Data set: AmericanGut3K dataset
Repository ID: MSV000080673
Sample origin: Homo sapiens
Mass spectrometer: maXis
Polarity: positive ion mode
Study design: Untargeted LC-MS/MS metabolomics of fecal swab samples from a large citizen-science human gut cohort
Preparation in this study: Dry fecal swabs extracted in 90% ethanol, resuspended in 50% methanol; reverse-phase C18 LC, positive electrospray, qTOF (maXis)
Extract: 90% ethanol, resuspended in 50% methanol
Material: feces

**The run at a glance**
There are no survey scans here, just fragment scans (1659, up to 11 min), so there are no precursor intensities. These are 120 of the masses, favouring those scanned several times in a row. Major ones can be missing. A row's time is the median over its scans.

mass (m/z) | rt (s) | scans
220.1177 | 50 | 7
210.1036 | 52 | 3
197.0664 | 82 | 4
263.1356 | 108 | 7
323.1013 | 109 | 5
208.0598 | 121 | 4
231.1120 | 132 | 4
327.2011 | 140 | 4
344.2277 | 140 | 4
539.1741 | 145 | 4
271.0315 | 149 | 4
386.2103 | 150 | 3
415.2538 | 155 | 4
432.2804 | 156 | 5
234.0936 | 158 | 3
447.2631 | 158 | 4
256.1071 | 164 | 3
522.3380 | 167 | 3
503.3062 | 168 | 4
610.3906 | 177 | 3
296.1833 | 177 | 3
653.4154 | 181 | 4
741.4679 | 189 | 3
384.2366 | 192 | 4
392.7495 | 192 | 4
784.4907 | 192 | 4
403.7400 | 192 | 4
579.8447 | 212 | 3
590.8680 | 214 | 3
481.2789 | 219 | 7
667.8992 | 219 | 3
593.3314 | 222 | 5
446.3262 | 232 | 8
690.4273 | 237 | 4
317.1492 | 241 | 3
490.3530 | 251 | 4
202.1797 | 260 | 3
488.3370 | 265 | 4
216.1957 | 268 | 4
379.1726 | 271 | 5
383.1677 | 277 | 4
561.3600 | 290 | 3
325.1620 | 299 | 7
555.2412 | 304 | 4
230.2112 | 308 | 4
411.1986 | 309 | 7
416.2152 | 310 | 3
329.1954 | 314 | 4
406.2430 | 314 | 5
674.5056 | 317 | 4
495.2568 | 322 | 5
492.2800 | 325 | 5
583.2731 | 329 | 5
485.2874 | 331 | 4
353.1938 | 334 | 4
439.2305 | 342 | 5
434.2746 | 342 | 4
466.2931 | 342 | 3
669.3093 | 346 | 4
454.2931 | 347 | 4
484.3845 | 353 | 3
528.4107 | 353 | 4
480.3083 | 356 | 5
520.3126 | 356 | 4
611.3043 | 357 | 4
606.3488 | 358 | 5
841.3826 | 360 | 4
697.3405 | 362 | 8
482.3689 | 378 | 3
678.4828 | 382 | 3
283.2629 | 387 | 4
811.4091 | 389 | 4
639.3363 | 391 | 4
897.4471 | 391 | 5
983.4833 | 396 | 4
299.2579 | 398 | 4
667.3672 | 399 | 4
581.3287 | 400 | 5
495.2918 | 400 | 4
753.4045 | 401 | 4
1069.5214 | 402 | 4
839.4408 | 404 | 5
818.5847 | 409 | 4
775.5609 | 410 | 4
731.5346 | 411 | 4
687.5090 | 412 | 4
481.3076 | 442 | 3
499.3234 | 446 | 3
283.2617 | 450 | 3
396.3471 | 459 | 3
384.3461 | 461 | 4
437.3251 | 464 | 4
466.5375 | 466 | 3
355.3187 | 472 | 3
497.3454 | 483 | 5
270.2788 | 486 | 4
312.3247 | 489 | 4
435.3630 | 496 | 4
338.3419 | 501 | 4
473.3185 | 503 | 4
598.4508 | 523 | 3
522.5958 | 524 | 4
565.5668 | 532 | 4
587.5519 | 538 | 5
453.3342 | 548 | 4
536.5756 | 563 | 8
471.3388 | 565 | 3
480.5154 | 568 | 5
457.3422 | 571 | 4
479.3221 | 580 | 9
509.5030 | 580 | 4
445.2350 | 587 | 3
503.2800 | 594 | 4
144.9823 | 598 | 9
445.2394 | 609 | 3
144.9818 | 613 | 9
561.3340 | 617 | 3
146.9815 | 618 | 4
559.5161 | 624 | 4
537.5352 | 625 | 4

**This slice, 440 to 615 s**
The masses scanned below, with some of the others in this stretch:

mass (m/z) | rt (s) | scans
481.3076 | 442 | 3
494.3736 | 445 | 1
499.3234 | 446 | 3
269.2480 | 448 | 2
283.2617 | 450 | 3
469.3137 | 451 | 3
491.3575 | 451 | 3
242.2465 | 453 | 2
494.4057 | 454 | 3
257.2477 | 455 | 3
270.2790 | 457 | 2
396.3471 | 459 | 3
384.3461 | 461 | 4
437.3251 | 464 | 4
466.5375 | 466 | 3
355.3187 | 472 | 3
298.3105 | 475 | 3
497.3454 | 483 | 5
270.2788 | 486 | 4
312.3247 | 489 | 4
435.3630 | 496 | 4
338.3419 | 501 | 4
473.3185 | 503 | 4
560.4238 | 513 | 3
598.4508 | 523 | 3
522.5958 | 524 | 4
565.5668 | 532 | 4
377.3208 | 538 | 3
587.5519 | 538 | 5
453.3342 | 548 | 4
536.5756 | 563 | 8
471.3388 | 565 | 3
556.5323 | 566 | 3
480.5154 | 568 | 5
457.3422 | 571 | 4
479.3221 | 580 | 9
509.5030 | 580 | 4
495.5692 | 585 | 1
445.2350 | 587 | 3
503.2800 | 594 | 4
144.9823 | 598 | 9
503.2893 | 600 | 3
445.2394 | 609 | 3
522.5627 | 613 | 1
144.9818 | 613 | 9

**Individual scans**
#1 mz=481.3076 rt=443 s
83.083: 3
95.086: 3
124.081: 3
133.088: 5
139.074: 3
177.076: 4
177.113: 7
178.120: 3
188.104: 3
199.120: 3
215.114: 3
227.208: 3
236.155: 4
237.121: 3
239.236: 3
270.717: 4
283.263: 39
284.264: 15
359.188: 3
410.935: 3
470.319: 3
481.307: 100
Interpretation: Small ions: 95.086 C7H11+.

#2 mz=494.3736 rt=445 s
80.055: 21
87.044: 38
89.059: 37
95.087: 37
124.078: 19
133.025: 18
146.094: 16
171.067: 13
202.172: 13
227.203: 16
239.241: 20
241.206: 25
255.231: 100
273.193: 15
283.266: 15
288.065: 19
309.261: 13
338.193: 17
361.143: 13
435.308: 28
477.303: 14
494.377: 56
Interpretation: Small ions: 89.059 C4H9O2+, 87.044 C4H7O2+. Commonly read as 89.059 (polyethylene glycol unit), though other structures fit.

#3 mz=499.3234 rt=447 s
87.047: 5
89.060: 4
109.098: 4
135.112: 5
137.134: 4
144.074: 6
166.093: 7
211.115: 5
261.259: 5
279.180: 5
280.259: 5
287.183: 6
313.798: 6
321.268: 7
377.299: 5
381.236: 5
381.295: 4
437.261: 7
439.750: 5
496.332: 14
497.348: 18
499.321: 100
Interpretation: Small ions: 135.112 C5H15N2O2+, 89.060 C4H9O2+. Commonly read as 89.060 (polyethylene glycol unit), though other structures fit.

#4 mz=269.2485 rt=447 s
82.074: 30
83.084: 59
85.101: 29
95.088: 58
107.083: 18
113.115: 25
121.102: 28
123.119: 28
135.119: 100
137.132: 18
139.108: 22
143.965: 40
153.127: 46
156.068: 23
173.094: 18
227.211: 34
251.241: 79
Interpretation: Ion formula probably C17H33O2+. Some main peaks are unassigned, so the spectrum may be mixed.

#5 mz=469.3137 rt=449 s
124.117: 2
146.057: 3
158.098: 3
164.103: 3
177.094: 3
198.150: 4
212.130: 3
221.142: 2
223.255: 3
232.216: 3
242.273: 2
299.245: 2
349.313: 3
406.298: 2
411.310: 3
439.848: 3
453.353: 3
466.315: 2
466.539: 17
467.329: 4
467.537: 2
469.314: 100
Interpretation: Ion formula probably C26H45O7+. A better scan would help confirm this.

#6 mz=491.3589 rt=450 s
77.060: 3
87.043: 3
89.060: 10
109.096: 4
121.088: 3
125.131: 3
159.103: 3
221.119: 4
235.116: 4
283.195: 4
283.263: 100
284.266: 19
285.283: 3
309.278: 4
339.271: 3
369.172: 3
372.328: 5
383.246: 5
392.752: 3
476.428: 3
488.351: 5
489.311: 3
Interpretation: Tentatively CCCCCCCCCCCCCCCC(=O)OCCOCCOCCOCCOCC(=O)O or a related isomer (C26H50O8, [M+H]+). A better scan would help confirm this.
Peak formulas, by exact mass: 89.060: C4H9O2+; 283.263: C18H35O2+; 309.278: C20H37O2+

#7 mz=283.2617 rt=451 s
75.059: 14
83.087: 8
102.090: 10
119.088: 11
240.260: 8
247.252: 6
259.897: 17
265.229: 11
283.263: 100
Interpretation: Ion formula probably C18H35O2+. A better scan would help confirm this.

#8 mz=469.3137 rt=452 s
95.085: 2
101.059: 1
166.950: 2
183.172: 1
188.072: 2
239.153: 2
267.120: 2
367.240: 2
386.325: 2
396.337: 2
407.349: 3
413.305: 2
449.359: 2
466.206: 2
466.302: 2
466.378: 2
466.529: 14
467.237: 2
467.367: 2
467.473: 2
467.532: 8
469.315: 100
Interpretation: Ion formula probably C26H45O7+. A better scan would help confirm this.

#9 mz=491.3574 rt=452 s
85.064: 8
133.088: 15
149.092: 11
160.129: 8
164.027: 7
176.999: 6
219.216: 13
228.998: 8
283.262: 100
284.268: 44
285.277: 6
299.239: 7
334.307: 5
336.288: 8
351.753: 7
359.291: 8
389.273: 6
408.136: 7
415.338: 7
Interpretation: Tentatively CCCCCCCCCCCCCCCC(=O)OCCOCCOCCOCCOCC(=O)O or a related isomer (C26H50O8, [M+H]+). A better scan would help confirm this.
Peak formulas, by exact mass: 85.064: C5H9O+; 283.262: C18H35O2+; 285.277: C18H37O2+

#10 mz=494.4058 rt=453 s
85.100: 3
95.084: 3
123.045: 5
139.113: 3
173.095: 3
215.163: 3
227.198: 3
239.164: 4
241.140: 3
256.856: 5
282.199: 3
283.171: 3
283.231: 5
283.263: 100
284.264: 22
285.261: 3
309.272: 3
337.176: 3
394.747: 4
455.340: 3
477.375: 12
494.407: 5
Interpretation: Ion formula probably C26H56NO7+. Some main peaks are unassigned, so the spectrum may be mixed.

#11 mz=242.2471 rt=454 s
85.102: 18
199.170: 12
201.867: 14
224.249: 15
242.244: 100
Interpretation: Ion formula probably C15H32NO+. A better scan would help confirm this.

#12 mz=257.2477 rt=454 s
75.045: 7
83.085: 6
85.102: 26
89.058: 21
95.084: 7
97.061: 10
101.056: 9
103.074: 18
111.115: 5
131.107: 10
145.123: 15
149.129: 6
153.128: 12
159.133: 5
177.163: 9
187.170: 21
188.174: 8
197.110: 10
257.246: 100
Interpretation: Likely formula C16H32O2 ([M+H]+, ion C16H33O2+).

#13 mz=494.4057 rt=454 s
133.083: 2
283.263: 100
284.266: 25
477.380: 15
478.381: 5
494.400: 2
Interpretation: The ion is C26H56NO7+. Some main peaks are unassigned, so the spectrum may be mixed.

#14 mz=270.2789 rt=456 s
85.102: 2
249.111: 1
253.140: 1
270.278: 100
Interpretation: Ion formula probably C17H36NO+. A better scan would help confirm this.

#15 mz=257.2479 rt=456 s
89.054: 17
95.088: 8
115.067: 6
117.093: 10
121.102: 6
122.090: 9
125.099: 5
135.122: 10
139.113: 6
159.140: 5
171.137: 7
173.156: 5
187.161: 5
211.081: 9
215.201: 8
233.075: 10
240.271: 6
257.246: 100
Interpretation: Ion formula probably C16H33O2+.

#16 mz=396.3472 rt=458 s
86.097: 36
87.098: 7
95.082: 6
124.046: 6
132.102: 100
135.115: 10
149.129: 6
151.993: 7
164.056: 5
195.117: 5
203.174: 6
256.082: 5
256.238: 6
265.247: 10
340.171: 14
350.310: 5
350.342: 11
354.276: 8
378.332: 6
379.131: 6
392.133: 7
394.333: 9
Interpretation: Likely the lipid FA 18:1 amide of leucine (C24H45NO3, [M+H]+). A better scan would help confirm this.
Peak formulas, by exact mass: 86.097: C5H12N+; 132.102: C6H14NO2+; 350.342: C23H44NO+ loss of CH2O2

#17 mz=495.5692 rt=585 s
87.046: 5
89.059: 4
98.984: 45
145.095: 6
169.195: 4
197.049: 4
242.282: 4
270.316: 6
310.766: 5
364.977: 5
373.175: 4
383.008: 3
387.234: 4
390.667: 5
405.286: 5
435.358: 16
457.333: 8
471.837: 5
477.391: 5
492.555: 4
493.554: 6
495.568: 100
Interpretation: Small ions: 169.195 C12H25+, 89.059 C4H9O2+.

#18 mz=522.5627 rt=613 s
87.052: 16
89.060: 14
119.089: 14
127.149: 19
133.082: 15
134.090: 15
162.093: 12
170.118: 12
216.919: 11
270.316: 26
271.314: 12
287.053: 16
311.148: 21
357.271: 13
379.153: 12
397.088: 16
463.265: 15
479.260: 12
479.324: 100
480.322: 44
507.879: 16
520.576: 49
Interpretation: Small ions: 170.118 C9H16NO2+, 89.060 C4H9O2+.

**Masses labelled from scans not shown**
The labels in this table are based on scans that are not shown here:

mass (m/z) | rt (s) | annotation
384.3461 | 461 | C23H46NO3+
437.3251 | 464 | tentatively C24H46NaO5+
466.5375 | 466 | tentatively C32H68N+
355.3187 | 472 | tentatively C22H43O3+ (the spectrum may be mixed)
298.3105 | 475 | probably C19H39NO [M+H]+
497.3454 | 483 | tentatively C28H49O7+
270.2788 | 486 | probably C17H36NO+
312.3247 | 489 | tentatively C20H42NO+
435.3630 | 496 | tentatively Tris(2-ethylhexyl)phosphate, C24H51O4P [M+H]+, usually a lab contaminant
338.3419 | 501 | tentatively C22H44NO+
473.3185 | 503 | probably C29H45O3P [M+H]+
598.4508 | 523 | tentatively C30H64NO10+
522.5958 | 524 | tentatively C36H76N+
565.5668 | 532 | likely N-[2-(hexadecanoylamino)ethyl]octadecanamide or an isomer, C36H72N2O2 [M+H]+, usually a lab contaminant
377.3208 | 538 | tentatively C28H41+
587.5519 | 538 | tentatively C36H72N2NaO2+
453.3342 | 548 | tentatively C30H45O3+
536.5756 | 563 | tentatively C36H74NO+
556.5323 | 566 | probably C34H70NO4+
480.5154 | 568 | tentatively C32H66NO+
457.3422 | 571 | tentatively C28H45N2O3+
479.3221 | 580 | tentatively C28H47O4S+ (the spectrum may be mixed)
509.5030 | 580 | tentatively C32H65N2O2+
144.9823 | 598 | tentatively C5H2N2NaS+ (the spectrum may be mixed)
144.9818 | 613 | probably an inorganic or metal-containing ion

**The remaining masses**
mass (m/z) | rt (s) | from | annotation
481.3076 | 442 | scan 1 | unknown
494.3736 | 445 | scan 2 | unknown
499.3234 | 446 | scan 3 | unknown
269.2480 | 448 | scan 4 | tentatively C17H33O2+ (the spectrum may be mixed)
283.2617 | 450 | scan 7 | tentatively C18H35O2+
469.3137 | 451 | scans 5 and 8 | tentatively C26H45O7+
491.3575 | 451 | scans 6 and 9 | tentatively CCCCCCCCCCCCCCCC(=O)OCCOCCOCCOCCOCC(=O)O or an isomer, C26H50O8 [M+H]+, usually a lab contaminant
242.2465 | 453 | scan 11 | tentatively C15H32NO+
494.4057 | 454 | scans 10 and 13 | tentatively C26H56NO7+ (the spectrum may be mixed)
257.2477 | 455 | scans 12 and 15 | probably C16H32O2 [M+H]+
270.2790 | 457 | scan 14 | tentatively C17H36NO+
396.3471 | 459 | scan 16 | likely FA 18:1 amide of leucine, C24H45NO3 [M+H]+
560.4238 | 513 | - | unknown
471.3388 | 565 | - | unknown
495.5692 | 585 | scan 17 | unknown
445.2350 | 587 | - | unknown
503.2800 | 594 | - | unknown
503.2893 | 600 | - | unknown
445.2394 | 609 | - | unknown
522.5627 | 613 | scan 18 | unknown